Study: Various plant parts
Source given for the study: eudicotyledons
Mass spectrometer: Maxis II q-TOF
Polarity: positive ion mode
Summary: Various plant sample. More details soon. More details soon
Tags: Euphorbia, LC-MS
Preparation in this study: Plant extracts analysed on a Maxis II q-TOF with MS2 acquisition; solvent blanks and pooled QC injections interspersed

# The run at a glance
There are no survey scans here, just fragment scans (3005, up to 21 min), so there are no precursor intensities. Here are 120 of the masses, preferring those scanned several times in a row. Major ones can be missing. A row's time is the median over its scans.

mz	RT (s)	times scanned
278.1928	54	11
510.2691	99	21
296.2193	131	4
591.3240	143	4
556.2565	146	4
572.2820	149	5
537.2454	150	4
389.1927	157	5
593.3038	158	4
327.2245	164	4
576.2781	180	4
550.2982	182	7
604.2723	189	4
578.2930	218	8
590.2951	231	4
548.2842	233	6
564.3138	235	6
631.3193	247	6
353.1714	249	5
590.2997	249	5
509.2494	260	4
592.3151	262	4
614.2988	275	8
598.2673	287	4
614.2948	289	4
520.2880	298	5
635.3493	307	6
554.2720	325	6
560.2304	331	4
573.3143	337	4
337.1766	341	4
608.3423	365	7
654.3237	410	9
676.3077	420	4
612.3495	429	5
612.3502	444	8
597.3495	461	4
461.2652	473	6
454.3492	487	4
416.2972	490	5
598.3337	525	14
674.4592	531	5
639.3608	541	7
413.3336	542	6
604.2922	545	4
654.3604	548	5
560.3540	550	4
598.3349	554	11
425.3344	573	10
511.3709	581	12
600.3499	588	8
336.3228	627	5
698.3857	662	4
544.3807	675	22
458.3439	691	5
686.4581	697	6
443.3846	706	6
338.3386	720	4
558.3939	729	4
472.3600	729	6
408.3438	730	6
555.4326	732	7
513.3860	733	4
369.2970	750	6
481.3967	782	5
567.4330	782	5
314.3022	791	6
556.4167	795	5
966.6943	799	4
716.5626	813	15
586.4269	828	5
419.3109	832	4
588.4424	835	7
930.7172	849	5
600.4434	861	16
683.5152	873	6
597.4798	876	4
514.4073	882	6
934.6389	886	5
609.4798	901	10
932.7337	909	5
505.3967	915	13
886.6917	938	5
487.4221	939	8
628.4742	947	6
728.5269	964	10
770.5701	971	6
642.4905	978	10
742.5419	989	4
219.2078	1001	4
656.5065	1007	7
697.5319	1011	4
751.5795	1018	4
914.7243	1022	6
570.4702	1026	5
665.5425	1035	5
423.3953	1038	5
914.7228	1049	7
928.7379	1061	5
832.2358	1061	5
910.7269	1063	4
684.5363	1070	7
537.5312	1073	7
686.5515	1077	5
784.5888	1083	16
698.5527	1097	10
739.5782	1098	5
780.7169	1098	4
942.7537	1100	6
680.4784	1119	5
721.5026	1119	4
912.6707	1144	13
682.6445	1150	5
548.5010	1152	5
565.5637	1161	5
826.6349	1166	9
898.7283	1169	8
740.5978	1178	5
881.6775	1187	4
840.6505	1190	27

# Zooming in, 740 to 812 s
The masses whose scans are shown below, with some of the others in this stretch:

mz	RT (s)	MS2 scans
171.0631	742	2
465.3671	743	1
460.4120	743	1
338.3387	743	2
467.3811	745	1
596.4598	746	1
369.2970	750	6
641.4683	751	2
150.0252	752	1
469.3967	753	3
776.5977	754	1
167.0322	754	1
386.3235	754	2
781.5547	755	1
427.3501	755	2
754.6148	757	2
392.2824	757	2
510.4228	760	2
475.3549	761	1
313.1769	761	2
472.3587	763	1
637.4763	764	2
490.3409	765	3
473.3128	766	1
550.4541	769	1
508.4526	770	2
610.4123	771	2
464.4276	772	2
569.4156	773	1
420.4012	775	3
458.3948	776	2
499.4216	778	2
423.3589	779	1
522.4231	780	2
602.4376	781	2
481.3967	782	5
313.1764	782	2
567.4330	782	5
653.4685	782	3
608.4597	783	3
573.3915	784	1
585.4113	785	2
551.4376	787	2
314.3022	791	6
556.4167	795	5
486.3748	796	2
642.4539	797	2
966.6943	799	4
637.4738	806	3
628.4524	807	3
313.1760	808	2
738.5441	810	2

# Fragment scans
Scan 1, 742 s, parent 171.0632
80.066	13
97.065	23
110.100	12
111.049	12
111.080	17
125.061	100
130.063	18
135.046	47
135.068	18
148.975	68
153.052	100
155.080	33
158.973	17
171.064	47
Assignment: Precursor loses H2O to 153.052. Best ion formula, uncertain: C8H11O4+. This scan alone may not settle the call.

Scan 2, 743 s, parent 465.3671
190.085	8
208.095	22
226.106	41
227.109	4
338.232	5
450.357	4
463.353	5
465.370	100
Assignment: Composition C30H50NaO2+; not identified further. Another ion of the same compound would help confirm this.

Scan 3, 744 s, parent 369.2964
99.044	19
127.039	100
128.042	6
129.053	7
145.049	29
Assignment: C22H41O4+; most likely C22H40O4 as [M+H]+. No structure assigned.

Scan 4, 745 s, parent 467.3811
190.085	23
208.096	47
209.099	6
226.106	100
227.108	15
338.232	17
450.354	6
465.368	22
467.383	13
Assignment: Best ion formula, uncertain: C30H52NaO2+. Another ion of the same compound would help confirm this. Much of the strong signal is not assigned to this ion.

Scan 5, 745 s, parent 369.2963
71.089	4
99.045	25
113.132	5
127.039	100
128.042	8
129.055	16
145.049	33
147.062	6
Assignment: Fragments: 145.049 C6H9O4+, 127.039 C6H7O3+. C22H41O4+; most likely C22H40O4 as [M+H]+. No structure assigned. Likely class: Fatty Acyls.

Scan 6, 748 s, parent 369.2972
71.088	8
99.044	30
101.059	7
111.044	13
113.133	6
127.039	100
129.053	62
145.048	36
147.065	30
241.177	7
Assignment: C22H41O4+; most likely C22H40O4 as [M+H]+. No structure assigned. This scan alone may not settle the call.

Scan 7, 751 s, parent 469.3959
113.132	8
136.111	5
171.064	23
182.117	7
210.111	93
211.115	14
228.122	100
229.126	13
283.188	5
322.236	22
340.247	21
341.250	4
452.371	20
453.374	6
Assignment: Precursor loses NH3 to 452.371. C27H53N2O4+; most likely C27H49NO4 as [M+NH4]+. No structure assigned. This scan alone may not settle the call.

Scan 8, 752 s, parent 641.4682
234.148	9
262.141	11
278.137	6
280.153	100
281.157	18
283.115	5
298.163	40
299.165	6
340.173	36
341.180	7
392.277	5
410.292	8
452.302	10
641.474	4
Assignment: Peaks explained: 452.302 C25H42NO6+, 410.292 C23H40NO5+, 298.163 C15H24NO5+, 280.153 C15H22NO4+, 262.141 C15H20NO3+, 234.148 C14H20NO2+. Best ion formula, uncertain: C35H65N2O8+.

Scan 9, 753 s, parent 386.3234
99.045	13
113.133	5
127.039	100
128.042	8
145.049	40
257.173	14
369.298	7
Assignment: Appears at about the same time as scan 3, and together they fit one molecule, C22H40O4, as [M+H]+ there and [M+NH4]+ here. So this ion is probably C22H44NO4+.

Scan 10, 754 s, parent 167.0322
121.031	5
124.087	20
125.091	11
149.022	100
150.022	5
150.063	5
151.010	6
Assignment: Precursor loses H2O to 149.022. Ranked ion formulas (unconfirmed): C8H7O4+ 0.46. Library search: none.

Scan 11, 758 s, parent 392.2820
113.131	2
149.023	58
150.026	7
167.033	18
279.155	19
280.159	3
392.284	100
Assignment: Ranked ion formulas (unconfirmed): C23H38NO4+ 0.31. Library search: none.

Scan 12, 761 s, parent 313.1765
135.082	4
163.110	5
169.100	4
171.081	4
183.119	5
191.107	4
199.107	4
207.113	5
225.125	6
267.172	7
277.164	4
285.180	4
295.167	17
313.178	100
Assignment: Precursor loses H2O to 295.167, CO to 285.180, CH2O2 to 267.172. Best ion formula, uncertain: C20H25O3+. This scan alone may not settle the call.

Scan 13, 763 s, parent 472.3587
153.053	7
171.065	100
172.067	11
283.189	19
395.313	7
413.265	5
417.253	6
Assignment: Fragments: 395.313 C24H43O4+, 283.189 C16H27O4+, 171.065 C8H11O4+, 153.053 C8H9O3+. Best ion formula, uncertain: C26H50NO6+.

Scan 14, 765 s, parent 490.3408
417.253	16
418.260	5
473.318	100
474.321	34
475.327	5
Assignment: Precursor loses NH3 to 473.318. Ranked ion formulas (unconfirmed): C31H44N3O2+ 0.60; C29H45N3NaO2+ 0.15. Under C31H44N3O2+: assigned ions: 473.318 C31H41N2O2+, 417.253 C27H33N2O2+. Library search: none.

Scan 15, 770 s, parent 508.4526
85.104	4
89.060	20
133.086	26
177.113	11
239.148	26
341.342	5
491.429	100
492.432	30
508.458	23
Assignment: Fragment formulas: 491.429 C28H59O6+, 239.148 C10H23O6+. C28H62NO6+; most likely C28H58O6 as [M+NH4]+. No structure assigned. Likely class: Organooxygen compounds.
Ranked candidates for C28H58O6 [M+NH4]+: 2-[2-[2-[2-(2-octadecoxyethoxy)ethoxy]ethoxy]ethoxy]ethanol, CCCCCCCCCCCCCCCCCCOCCOCCOCCOCCOCCO (44%) | something else (56%)

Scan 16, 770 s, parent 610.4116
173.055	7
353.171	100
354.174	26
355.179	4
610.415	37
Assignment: Ranked ion formulas (unconfirmed): C30H61NO9P+ 0.16. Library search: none.

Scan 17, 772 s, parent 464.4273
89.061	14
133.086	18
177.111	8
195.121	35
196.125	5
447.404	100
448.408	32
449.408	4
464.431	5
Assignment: Precursor loses NH3 to 447.404. Assigned ions: 447.404 C26H55O5+, 195.121 C8H19O5+. Tentatively 2-[2-[2-(2-octadecoxyethoxy)ethoxy]ethoxy]ethanol, CCCCCCCCCCCCCCCCCCOCCOCCOCCOCCO or a related isomer (C26H54O5, [M+NH4]+).
Ranked candidates for C26H54O5 [M+NH4]+: 2-[2-[2-(2-octadecoxyethoxy)ethoxy]ethoxy]ethanol, CCCCCCCCCCCCCCCCCCOCCOCCOCCOCCO (40%) | something else (60%)

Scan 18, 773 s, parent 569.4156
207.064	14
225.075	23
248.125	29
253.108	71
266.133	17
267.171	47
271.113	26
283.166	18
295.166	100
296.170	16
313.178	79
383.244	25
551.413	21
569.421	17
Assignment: Ranked ion formulas (unconfirmed): C31H57N2O7+ 0.19. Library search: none.

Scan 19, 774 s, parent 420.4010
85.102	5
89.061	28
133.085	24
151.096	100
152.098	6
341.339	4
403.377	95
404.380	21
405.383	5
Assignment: Precursor loses NH3 to 403.377. Fragment formulas: 403.377 C24H51O4+, 151.096 C6H15O4+. Tentatively 2-[2-(2-octadecoxyethoxy)ethoxy]ethanol, CCCCCCCCCCCCCCCCCCOCCOCCOCCO or a related isomer (C24H50O4, [M+NH4]+).

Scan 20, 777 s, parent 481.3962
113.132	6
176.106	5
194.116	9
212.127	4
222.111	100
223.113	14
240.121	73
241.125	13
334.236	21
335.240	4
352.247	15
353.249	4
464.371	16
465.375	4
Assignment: Precursor loses NH3 to 464.371. C28H53N2O4+; most likely C28H49NO4 as [M+NH4]+. No structure assigned. Likely class: Fatty Acyls. This scan alone may not settle the call.

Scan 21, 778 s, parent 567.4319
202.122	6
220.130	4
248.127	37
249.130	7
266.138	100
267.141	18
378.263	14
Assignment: Fragments: 378.263 C22H36NO4+, 266.138 C14H20NO4+, 248.127 C14H18NO3+, 202.122 C13H16NO+. C32H59N2O6+; most likely C32H55NO6 as [M+NH4]+. No structure assigned.

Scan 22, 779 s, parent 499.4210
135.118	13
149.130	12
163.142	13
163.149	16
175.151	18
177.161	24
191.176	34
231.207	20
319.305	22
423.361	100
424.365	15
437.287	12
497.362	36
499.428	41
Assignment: Best ion formula, uncertain: C32H55N2O2+. Another ion of the same compound would help confirm this.

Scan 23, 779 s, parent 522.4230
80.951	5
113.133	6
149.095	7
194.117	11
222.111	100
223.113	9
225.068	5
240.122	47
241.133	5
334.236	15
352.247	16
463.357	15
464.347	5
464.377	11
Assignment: Best ion formula, uncertain: C30H56N3O4+. Another ion of the same compound would help confirm this.

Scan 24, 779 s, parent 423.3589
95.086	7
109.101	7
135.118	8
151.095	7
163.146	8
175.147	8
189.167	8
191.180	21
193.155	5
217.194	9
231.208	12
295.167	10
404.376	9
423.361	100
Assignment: Composition C30H47O+; not identified further. Likely class: Prenol lipids. This scan alone may not settle the call.

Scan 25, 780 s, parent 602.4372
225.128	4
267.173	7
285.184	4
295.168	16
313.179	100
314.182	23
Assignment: Peaks explained: 313.179 C20H25O3+, 295.168 C20H23O2+, 285.184 C19H25O2+, 267.173 C19H23O+. C36H60NO6+; most likely C36H56O6 as [M+NH4]+. No structure assigned.

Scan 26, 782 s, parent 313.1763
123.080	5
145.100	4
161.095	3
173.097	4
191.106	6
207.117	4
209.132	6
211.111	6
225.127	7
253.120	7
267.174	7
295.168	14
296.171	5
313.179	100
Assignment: Precursor loses H2O to 295.168. Composition C20H25O3+; not identified further. This scan alone may not settle the call.

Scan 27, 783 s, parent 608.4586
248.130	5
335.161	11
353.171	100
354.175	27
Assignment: Best ion formula, uncertain: C34H62N3O6+. Another ion of the same compound would help confirm this.

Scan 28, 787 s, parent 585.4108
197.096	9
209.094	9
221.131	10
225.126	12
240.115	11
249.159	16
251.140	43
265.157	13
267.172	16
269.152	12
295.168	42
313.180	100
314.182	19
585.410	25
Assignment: Appears at about the same time as scan 25, and together they fit one molecule, C36H56O6, as [M+NH4]+ there and [M+H]+ here. That would make the ion C36H57O6+.
Ranked candidates for C36H56O6 [M+H]+: CCCCCCC=CCCCCCCCC(=O)OC1C(C)=CC23C(=O)C(C=C(CO)C(O)C12O)C1C(CC3C)C1(C)C (14%) | something else (86%)

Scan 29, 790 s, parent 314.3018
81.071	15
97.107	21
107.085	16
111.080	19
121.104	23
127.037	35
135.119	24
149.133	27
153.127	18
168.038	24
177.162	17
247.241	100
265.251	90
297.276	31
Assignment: Precursor loses NH3 to 297.276. Fragment formulas: 297.276 C19H37O2+, 265.251 C18H33O+, 247.241 C18H31+. C19H40NO2+; most likely C19H36O2 as [M+NH4]+. No structure assigned. Likely class: Fatty Acyls.

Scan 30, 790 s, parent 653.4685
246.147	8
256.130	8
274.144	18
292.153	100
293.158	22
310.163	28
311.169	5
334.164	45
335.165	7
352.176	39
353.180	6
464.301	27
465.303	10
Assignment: Fragment formulas: 352.176 C18H26NO6+, 334.164 C18H24NO5+, 292.153 C16H22NO4+. C36H65N2O8+; most likely C36H61NO8 as [M+NH4]+. No structure assigned.

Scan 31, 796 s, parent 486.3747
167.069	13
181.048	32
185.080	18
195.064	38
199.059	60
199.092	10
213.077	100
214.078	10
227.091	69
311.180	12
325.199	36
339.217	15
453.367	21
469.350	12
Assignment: Precursor loses NH3 to 469.350. No confident formula. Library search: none.

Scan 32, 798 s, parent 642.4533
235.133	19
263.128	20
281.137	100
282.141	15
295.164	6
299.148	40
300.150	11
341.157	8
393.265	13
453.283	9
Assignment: Ranked ion formulas (unconfirmed): C35H64NO9+ 0.10. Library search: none.

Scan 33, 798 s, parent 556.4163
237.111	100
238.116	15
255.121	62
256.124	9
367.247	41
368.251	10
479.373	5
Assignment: Fragments: 255.121 C13H19O5+, 237.111 C13H17O4+. C31H58NO7+; most likely C31H54O7 as [M+NH4]+. No structure assigned.

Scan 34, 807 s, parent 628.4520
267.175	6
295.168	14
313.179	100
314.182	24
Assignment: Assigned product ions: 313.179 C20H25O3+, 295.168 C20H23O2+. C38H62NO6+; most likely C38H58O6 as [M+NH4]+. No structure assigned.

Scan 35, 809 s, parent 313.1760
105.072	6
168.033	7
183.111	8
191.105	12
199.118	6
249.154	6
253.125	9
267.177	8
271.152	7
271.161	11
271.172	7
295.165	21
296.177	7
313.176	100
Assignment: Precursor loses H2O to 295.165. Best ion formula, uncertain: C20H25O3+. This scan alone may not settle the call.

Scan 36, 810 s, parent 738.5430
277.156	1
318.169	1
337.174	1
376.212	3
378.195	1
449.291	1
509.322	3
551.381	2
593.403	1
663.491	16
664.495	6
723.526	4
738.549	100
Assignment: Composition C40H77NNaO9+; not identified further. Another ion of the same compound would help confirm this.

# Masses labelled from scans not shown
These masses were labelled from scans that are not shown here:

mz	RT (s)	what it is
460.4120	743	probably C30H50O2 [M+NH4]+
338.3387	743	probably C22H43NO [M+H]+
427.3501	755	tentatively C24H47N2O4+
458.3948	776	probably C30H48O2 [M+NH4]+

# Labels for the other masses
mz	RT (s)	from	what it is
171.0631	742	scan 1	tentatively C8H11O4+
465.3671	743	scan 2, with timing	probably [M+Na]+ of the molecule that gives 460.4120 (C30H50O2)
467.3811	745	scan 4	tentatively C30H52NaO2+ (the spectrum may be mixed)
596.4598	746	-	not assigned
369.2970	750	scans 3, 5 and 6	probably C22H40O4 [M+H]+
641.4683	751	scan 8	tentatively C35H65N2O8+
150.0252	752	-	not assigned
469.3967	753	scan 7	probably C27H49NO4 [M+NH4]+
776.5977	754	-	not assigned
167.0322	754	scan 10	not assigned
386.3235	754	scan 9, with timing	probably [M+NH4]+ of the molecule that gives 369.2970 (C22H40O4)
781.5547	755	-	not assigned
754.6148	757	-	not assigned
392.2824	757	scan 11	not assigned
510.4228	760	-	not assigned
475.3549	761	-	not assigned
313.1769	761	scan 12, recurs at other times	tentatively C20H25O3+ (perhaps background, or a peak's tail)
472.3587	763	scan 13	tentatively C26H50NO6+
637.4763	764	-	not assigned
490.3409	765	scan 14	not assigned
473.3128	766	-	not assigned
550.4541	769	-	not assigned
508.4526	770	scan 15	probably C28H58O6 [M+NH4]+
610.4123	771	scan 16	not assigned
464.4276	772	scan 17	tentatively 2-[2-[2-(2-octadecoxyethoxy)ethoxy]ethoxy]ethanol or an isomer, C26H54O5 [M+NH4]+, usually a lab contaminant
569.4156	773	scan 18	not assigned
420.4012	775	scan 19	tentatively 2-[2-(2-octadecoxyethoxy)ethoxy]ethanol or an isomer, C24H50O4 [M+NH4]+, usually a lab contaminant
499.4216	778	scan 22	tentatively C32H55N2O2+
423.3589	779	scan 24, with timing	probably [M+H-H2O]+ of the molecule that gives 458.3948 (C30H48O2)
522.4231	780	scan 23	tentatively C30H56N3O4+
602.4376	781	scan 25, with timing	probably [M+NH4]+ of the molecule that gives 585.4113 (C36H56O6)
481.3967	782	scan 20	probably C28H49NO4 [M+NH4]+
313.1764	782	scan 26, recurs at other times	probably C20H25O3+ (perhaps background, or a peak's tail)
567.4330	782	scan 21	probably C32H55NO6 [M+NH4]+
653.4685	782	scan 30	probably C36H61NO8 [M+NH4]+
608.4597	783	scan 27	tentatively C34H62N3O6+
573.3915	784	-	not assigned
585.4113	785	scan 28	probably C36H56O6 [M+H]+
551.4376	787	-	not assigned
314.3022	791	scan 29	probably C19H36O2 [M+NH4]+
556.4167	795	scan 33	probably C31H54O7 [M+NH4]+
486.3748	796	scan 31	not assigned
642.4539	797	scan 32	not assigned
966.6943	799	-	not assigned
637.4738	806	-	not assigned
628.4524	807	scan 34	probably C38H58O6 [M+NH4]+
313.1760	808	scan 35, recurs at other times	tentatively C20H25O3+ (perhaps background, or a peak's tail)
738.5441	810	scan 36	probably C40H77NNaO9+

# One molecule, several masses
- At 743 s, 2 masses probably come from one molecule, C30H50O2: 460.4120 [M+NH4]+ and 465.3671 [M+Na]+.
- At 750 s, 2 masses probably come from one molecule, C22H40O4: 369.2970 [M+H]+ and 386.3235 [M+NH4]+.
- At 776 s, 2 masses probably come from one molecule, C30H48O2: 458.3948 [M+NH4]+ and 423.3589 [M+H-H2O]+.
- At 785 s, 2 masses probably come from one molecule, C36H56O6: 585.4113 [M+H]+ and 602.4376 [M+NH4]+.